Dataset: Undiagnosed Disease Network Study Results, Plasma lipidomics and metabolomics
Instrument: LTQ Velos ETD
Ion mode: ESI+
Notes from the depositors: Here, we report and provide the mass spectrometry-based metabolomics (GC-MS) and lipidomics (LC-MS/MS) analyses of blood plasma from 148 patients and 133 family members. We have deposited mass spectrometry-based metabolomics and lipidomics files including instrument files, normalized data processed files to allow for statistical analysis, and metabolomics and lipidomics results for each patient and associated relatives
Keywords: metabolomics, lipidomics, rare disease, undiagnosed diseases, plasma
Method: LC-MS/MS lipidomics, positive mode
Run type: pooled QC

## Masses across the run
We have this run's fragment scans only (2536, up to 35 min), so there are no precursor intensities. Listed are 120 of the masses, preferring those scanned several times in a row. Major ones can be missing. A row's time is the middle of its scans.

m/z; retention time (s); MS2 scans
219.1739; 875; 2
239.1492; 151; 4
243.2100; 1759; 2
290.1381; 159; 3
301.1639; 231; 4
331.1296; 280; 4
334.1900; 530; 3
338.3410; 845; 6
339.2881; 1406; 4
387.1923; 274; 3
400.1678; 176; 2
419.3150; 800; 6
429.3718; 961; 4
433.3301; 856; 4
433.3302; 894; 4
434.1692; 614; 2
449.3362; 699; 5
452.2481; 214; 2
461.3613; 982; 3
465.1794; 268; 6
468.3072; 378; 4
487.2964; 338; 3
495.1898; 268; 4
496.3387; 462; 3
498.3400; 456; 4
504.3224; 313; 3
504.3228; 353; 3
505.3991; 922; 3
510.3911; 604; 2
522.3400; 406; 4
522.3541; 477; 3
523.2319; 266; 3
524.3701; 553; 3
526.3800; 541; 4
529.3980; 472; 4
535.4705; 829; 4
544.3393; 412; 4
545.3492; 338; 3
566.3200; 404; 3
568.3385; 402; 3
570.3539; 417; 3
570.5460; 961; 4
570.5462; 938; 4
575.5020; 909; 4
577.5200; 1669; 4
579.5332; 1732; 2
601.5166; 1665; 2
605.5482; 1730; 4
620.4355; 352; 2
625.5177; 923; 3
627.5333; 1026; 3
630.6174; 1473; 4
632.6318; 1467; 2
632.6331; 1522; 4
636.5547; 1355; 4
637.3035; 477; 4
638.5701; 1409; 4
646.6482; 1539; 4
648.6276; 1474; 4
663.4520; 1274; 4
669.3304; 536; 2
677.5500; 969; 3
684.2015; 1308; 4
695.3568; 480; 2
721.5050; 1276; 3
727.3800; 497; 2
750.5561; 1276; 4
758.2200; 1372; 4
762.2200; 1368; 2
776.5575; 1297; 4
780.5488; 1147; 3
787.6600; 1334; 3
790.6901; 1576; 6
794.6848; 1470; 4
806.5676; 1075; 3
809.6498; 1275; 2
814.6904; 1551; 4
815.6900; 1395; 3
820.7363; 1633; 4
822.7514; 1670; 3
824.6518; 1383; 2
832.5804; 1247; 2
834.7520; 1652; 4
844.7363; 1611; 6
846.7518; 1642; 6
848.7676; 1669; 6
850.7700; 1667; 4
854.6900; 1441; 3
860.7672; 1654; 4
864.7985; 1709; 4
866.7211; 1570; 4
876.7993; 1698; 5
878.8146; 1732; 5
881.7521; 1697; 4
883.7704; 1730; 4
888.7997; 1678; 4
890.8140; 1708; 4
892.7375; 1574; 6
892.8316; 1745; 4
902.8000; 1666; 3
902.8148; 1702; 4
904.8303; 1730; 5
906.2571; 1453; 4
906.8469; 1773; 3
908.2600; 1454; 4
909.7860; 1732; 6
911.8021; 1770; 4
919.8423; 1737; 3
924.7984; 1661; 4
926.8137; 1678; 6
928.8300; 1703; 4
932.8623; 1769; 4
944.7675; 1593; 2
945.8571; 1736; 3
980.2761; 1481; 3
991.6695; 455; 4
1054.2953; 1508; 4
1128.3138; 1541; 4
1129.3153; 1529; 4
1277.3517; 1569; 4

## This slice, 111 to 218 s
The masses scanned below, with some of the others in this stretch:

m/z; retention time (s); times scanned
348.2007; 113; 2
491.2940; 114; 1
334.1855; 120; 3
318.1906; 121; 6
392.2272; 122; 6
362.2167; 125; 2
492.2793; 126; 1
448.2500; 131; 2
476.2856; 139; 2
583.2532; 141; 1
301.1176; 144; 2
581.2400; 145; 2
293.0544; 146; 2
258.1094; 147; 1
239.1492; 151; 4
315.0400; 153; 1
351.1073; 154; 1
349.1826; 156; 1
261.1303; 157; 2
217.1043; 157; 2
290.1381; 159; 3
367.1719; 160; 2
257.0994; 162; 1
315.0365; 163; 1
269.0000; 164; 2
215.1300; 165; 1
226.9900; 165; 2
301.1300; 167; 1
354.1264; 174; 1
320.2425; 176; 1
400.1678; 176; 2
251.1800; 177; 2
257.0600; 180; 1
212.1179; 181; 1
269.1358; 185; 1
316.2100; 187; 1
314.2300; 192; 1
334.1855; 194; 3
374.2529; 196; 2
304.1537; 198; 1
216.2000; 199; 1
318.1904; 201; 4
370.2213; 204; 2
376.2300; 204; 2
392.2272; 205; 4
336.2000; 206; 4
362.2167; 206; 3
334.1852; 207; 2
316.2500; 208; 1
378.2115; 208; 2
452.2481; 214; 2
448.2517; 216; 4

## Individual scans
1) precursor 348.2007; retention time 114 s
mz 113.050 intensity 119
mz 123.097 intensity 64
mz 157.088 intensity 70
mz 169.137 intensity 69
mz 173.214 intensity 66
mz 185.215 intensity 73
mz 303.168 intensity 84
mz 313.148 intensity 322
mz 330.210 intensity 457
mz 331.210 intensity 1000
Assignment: Best ion formula, uncertain: C16H30NO7+. This scan alone may not settle the call. Some main peaks are unassigned, so the spectrum may be mixed.

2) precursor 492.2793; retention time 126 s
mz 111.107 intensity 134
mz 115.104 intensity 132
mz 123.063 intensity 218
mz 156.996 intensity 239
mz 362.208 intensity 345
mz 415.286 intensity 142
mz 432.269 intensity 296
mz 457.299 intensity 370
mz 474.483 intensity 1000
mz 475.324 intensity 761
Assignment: Composition C23H42NO10+; not identified further. This scan alone may not settle the call. Some main peaks are unassigned, so the spectrum may be mixed.

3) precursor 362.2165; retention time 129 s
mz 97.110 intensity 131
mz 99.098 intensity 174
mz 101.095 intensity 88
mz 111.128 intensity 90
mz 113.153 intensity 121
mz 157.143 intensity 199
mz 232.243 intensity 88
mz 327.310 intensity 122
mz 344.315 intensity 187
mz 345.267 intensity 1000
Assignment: Composition C17H32NO7+; not identified further. This scan alone may not settle the call. Some main peaks are unassigned, so the spectrum may be mixed.

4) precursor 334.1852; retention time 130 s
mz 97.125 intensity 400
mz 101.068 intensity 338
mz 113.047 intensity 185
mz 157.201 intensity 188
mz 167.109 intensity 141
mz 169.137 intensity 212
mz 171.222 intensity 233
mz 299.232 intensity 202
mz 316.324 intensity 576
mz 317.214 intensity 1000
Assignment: Composition C15H28NO7+; not identified further. This scan alone may not settle the call. Some main peaks are unassigned, so the spectrum may be mixed.

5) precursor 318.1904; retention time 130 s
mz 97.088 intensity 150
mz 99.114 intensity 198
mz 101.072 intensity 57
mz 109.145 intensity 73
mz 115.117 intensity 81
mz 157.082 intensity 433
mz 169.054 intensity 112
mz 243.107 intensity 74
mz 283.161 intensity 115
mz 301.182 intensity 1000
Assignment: Composition C15H28NO6+; not identified further. This scan alone may not settle the call. Some main peaks are unassigned, so the spectrum may be mixed.

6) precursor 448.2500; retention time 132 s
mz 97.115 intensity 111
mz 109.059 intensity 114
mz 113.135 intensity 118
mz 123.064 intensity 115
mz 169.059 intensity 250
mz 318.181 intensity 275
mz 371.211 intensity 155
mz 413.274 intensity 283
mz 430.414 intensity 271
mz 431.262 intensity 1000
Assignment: Formula: undetermined. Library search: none.

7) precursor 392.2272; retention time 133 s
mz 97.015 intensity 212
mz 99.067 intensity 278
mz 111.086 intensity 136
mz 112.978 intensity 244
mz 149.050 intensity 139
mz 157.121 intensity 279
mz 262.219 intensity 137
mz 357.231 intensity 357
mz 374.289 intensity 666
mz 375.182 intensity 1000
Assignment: Best ion formula, uncertain: C18H34NO8+. This scan alone may not settle the call. Some main peaks are unassigned, so the spectrum may be mixed.

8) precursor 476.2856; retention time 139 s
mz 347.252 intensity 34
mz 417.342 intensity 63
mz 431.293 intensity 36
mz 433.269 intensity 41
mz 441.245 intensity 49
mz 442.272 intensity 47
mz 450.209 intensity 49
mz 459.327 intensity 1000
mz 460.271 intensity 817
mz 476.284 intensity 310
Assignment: Best ion formula, uncertain: C23H42NO9+. This scan alone may not settle the call.

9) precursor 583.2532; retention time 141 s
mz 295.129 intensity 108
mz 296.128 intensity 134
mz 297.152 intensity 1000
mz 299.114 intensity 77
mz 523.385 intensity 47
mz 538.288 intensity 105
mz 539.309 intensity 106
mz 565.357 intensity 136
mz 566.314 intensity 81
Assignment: Best ion formula, uncertain: C33H35N4O6+. This scan alone may not settle the call.

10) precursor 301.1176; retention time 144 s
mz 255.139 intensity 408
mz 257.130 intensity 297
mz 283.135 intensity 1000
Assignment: Composition C16H17N2O4+; not identified further. This scan alone may not settle the call. Some main peaks are unassigned, so the spectrum may be mixed.

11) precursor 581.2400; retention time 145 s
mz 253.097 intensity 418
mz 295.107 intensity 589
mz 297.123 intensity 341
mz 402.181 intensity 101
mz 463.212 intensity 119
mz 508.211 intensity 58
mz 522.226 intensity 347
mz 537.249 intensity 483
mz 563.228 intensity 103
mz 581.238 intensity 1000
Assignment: C33H33N4O6+; most likely C33H32N4O6 as [M+H]+. No structure assigned. Estimated probability 0.75.
Peak assignments:
  253.097 C15H13N2O2+
  295.107 C17H15N2O3+
  297.123 C17H17N2O3+
  402.181 C24H24N3O3+
  508.211 C32H30NO5+ (CH3N3O lost)
  537.249 C32H33N4O4+ (CO2 lost)
  563.228 C33H31N4O5+ (H2O lost)
  581.238 C33H33N4O6+ precursor

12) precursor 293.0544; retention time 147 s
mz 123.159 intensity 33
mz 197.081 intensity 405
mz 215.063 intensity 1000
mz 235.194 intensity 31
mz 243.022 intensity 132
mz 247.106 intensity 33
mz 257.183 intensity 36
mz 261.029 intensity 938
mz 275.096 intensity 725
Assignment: Likely inorganic or metal-containing ion. This scan alone may not settle the call. Estimated probability 0.78.

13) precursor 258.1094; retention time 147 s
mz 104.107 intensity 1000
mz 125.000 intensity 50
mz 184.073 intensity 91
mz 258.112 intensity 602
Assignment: Candidate ion formulas, none certain: C8H21NO6P+, score 0.72; C10H21KNO4+, score 0.15; C13H17NNaO3+, score 0.08. Under C8H21NO6P+: fragment formulas: 184.073 C5H15NO4P+, 125.000 C2H6O4P+, 104.107 C5H14NO+. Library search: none.

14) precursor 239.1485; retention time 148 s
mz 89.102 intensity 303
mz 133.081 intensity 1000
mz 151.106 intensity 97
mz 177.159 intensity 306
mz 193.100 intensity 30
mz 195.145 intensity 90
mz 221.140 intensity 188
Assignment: Composition C10H23O6+; not identified further. This scan alone may not settle the call. Some main peaks are unassigned, so the spectrum may be mixed.

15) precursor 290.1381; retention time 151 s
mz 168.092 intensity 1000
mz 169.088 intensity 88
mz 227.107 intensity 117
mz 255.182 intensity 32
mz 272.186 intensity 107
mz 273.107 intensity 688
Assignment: Best ion formula, uncertain: C16H20NO4+. This scan alone may not settle the call.

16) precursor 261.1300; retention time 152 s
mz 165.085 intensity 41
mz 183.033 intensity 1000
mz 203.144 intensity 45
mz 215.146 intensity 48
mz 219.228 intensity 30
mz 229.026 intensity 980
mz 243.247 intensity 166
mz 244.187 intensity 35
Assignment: Composition C10H22NaO6+; not identified further. This ion alone may not settle the call. Some main peaks are unassigned, so the spectrum may be mixed.

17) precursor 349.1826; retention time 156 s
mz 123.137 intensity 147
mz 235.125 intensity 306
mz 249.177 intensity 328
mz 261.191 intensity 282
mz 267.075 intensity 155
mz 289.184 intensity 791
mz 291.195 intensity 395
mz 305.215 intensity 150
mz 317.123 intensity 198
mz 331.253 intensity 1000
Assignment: Best ion formula, uncertain: C14H30NaO8+. This ion alone may not settle the call.

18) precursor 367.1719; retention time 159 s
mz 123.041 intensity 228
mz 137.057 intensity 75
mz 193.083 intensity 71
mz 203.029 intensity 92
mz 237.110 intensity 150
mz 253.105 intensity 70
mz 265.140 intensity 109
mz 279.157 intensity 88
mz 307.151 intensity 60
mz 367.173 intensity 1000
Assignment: C17H28NaO7+; most likely C17H28O7 as [M+Na]+. No structure assigned. Estimated probability 0.85.
Peak assignments:
  123.041 C5H8NaO2+
  137.057 C6H10NaO2+
  193.083 C9H14NaO3+
  237.110 C11H18NaO4+
  253.105 C11H18NaO5+
  265.140 C13H22NaO4+
  279.157 C14H24NaO4+ (C3H4O3 lost)
  307.151 C15H24NaO5+ (C2H4O2 lost)
  367.173 C17H28NaO7+ precursor

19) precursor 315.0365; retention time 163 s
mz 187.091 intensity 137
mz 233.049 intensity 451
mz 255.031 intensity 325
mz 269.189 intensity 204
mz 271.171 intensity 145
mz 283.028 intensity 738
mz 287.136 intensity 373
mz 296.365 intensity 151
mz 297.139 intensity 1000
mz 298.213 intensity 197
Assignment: Likely inorganic or metal-containing ion. This scan alone may not settle the call. Estimated probability 0.78.

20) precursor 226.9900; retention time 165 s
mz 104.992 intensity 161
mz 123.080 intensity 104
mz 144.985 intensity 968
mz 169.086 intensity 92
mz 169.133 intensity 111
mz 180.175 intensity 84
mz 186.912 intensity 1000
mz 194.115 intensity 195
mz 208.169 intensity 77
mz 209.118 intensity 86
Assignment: Likely inorganic or metal-containing ion. This scan alone may not settle the call. Estimated probability 0.78.

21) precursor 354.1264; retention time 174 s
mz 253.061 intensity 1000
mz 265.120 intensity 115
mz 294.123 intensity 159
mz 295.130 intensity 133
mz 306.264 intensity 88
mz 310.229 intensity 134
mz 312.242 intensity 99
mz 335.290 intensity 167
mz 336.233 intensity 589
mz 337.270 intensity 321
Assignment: Composition C19H20N3O2S+; not identified further. This scan alone may not settle the call.

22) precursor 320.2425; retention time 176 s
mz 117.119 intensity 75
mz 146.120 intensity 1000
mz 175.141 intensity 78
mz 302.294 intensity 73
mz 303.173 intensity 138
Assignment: Best ion formula, uncertain: C16H34NO5+. This scan alone may not settle the call.

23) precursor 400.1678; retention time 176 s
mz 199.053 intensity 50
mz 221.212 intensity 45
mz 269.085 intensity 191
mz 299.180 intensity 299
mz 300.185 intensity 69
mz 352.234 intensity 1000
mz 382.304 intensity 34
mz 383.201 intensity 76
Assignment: Composition C21H26N3O3S+; not identified further. This scan alone may not settle the call. Some main peaks are unassigned, so the spectrum may be mixed.

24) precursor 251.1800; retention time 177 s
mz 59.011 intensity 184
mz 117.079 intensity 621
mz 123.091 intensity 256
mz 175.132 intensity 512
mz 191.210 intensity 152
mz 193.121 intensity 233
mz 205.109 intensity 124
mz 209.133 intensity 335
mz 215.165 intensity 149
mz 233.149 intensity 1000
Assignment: Mass differences fit C3H6 to 209.133. Formula: undetermined. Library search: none.

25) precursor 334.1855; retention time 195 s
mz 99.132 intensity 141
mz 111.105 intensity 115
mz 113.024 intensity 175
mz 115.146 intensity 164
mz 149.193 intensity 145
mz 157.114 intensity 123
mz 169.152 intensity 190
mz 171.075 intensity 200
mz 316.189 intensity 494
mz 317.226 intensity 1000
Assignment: Composition C15H28NO7+; not identified further. This scan alone may not settle the call. Some main peaks are unassigned, so the spectrum may be mixed.

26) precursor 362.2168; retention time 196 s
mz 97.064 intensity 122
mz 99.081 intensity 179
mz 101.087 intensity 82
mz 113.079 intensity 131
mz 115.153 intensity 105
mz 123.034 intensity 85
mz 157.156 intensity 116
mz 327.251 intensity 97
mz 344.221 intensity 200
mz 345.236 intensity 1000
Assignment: Composition C17H32NO7+; not identified further. This scan alone may not settle the call. Some main peaks are unassigned, so the spectrum may be mixed.

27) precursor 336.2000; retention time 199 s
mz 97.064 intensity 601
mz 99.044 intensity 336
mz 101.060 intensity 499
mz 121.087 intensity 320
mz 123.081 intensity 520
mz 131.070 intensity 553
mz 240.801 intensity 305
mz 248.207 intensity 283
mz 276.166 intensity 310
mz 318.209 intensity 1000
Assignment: Best ion formula, uncertain: C15H30NO7+. This ion alone may not settle the call.

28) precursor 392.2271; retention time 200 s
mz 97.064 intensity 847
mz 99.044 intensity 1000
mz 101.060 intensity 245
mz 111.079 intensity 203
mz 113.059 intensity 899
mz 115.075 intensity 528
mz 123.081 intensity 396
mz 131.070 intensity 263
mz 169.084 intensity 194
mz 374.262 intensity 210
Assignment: Best ion formula, uncertain: C18H34NO8+. Estimated probability 0.64.
Peak assignments:
  97.064 C6H9O+
  99.044 C5H7O2+
  101.060 C5H9O2+
  111.079 C7H11O+
  113.059 C6H9O2+
  115.075 C6H11O2+
  123.081 C8H11O+
  131.070 C6H11O3+

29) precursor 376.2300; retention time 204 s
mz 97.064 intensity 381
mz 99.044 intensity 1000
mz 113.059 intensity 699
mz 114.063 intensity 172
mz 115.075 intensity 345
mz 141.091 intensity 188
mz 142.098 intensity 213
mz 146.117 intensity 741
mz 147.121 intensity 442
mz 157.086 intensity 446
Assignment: Candidate ion formulas, none certain: C16H35NNaO7+, score 0.81. If right, neutral C16H35NO7, [M+Na]+. Under C16H35NNaO7+: assigned product ions: 157.086 C8H13O3+, 146.117 C7H16NO2+, 141.091 C8H13O2+, 115.075 C6H11O2+, 113.059 C6H9O2+, 99.044 C5H7O2+, 97.064 C6H9O+. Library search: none.

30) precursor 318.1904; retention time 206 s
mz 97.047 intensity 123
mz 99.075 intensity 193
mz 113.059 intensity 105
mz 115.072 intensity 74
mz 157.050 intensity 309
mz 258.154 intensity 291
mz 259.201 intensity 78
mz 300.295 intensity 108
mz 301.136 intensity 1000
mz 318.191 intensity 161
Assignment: Composition C15H28NO6+; not identified further. This scan alone may not settle the call. Some main peaks are unassigned, so the spectrum may be mixed.

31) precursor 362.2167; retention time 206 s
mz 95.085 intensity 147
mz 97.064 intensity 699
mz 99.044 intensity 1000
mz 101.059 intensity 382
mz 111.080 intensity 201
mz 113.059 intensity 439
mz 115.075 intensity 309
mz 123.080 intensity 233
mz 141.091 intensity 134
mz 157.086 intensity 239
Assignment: C17H32NO7+; most likely C17H28O7 as [M+NH4]+. No structure assigned. Estimated probability 0.78.
Peak assignments:
  95.085 C7H11+
  97.064 C6H9O+
  99.044 C5H7O2+
  101.059 C5H9O2+
  111.080 C7H11O+
  113.059 C6H9O2+
  115.075 C6H11O2+
  123.080 C8H11O+
  141.091 C8H13O2+
  157.086 C8H13O3+

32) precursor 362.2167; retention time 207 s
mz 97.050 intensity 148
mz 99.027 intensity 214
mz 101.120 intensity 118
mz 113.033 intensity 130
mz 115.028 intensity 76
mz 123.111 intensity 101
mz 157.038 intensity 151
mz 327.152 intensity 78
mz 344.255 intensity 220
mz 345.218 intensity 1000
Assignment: Composition C17H32NO7+; not identified further. This scan alone may not settle the call. Some main peaks are unassigned, so the spectrum may be mixed.

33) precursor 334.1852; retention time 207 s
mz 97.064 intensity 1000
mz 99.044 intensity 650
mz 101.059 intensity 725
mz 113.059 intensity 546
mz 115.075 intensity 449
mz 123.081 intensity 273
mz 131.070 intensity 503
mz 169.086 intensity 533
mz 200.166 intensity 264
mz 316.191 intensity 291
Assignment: C15H28NO7+; most likely C15H24O7 as [M+NH4]+. No structure assigned. This scan alone may not settle the call. Estimated probability 0.75.
Peak assignments:
  97.064 C6H9O+
  99.044 C5H7O2+
  101.059 C5H9O2+
  113.059 C6H9O2+
  115.075 C6H11O2+
  123.081 C8H11O+
  131.070 C6H11O3+
  169.086 C9H13O3+

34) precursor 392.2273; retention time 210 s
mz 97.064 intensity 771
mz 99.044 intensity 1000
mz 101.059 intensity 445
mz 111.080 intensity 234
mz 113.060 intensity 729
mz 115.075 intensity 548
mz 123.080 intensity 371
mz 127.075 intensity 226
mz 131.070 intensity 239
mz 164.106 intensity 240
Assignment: Best ion formula, uncertain: C18H34NO8+. Estimated probability 0.64.
Peak assignments:
  97.064 C6H9O+
  99.044 C5H7O2+
  101.059 C5H9O2+
  111.080 C7H11O+
  113.060 C6H9O2+
  115.075 C6H11O2+
  123.080 C8H11O+
  127.075 C7H11O2+
  131.070 C6H11O3+

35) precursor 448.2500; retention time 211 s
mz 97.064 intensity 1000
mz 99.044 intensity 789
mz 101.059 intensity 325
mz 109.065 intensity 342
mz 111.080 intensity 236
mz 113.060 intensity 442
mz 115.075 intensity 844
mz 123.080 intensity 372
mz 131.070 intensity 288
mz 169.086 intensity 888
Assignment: Candidate ion formulas, none certain: C25H38NO4S+, score 0.53. If right, neutral C25H37NO4S, [M+H]+. Under C25H38NO4S+: fragment formulas: 169.086 C9H13O3+, 131.070 C6H11O3+, 123.080 C8H11O+, 115.075 C6H11O2+, 113.060 C6H9O2+, 111.080 C7H11O+, 109.065 C7H9O+, 101.059 C5H9O2+, 99.044 C5H7O2+, 97.064 C6H9O+. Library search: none.

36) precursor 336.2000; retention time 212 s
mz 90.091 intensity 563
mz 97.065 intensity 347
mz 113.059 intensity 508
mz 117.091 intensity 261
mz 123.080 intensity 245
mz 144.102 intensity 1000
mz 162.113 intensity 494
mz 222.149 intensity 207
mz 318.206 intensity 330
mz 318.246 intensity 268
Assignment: Best ion formula, uncertain: C15H30NO7+. Estimated probability 0.70.
Peak assignments:
  90.091 C4H12NO+
  97.065 C6H9O+
  113.059 C6H9O2+
  117.091 C6H13O2+
  123.080 C8H11O+
  144.102 C7H14NO2+
  162.113 C7H16NO3+
  222.149 C13H20NO2+

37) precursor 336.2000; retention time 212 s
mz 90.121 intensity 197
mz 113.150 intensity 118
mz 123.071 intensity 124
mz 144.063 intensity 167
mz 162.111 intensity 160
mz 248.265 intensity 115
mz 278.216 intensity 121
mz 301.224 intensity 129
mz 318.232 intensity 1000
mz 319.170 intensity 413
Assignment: Best ion formula, uncertain: C15H30NO7+. This scan alone may not settle the call.

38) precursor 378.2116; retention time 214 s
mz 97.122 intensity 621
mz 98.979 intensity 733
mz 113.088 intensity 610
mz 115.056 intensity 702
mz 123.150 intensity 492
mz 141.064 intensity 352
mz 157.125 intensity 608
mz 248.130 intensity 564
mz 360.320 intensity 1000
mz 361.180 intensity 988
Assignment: Best ion formula, uncertain: C17H32NO8+. This scan alone may not settle the call.

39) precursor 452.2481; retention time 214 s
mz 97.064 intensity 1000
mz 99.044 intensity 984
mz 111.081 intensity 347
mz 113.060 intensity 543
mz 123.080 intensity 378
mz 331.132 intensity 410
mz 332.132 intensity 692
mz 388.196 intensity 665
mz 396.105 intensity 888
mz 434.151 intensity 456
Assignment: By mass alone: 113.060 C6H9O2+, 111.081 C7H11O+, 99.044 C5H7O2+, 97.064 C6H9O+. Formula: undetermined. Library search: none.

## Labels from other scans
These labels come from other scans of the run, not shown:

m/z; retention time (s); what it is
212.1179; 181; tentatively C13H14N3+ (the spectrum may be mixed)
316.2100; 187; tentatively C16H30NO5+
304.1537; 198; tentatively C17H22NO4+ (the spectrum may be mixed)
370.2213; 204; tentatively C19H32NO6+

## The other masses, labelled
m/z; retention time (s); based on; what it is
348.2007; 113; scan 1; tentatively C16H30NO7+ (the spectrum may be mixed)
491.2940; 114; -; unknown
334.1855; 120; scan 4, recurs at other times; probably C15H28NO7+ (the spectrum may be mixed) (perhaps background, or a peak's tail)
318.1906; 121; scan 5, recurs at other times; probably C15H28NO6+ (the spectrum may be mixed) (perhaps background, or a peak's tail)
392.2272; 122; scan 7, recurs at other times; tentatively C18H34NO8+ (the spectrum may be mixed) (perhaps background, or a peak's tail)
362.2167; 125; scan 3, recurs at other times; probably C17H32NO7+ (the spectrum may be mixed) (perhaps background, or a peak's tail)
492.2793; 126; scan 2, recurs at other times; probably C23H42NO10+ (the spectrum may be mixed) (perhaps background, or a peak's tail)
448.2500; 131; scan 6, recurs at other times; unknown (perhaps background, or a peak's tail)
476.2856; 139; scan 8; tentatively C23H42NO9+
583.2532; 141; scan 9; tentatively C33H35N4O6+
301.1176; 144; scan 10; probably C16H17N2O4+ (the spectrum may be mixed)
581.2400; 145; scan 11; probably C33H32N4O6 [M+H]+
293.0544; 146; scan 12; probably an inorganic or metal-containing ion
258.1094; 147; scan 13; unknown
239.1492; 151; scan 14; probably C10H23O6+ (the spectrum may be mixed)
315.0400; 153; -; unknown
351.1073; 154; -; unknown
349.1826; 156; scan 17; tentatively C14H30NaO8+
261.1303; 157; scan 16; probably C10H22NaO6+ (the spectrum may be mixed)
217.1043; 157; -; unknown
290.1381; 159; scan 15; tentatively C16H20NO4+
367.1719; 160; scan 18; probably C17H28O7 [M+Na]+
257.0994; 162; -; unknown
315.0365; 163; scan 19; probably an inorganic or metal-containing ion
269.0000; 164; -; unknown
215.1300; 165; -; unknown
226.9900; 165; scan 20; probably an inorganic or metal-containing ion
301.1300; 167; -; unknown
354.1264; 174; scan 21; probably C19H20N3O2S+
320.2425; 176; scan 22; tentatively C16H34NO5+
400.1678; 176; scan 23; probably C21H26N3O3S+ (the spectrum may be mixed)
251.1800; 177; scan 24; unknown
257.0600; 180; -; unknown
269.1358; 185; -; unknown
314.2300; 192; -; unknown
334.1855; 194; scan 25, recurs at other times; probably C15H28NO7+ (the spectrum may be mixed) (perhaps background, or a peak's tail)
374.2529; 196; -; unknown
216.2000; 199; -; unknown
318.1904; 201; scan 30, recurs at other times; probably C15H28NO6+ (the spectrum may be mixed) (perhaps background, or a peak's tail)
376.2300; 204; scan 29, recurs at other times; unknown (perhaps background, or a peak's tail)
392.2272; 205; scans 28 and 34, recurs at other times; tentatively C18H34NO8+ (perhaps background, or a peak's tail)
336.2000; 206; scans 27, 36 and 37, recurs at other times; tentatively C15H30NO7+ (perhaps background, or a peak's tail)
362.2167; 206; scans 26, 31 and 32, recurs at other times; probably C17H28O7 [M+NH4]+ (perhaps background, or a peak's tail)
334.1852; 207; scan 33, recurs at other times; probably C15H24O7 [M+NH4]+ (perhaps background, or a peak's tail)
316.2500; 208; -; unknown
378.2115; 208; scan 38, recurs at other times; tentatively C17H32NO8+ (perhaps background, or a peak's tail)
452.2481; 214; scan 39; unknown
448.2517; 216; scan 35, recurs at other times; unknown (perhaps background, or a peak's tail)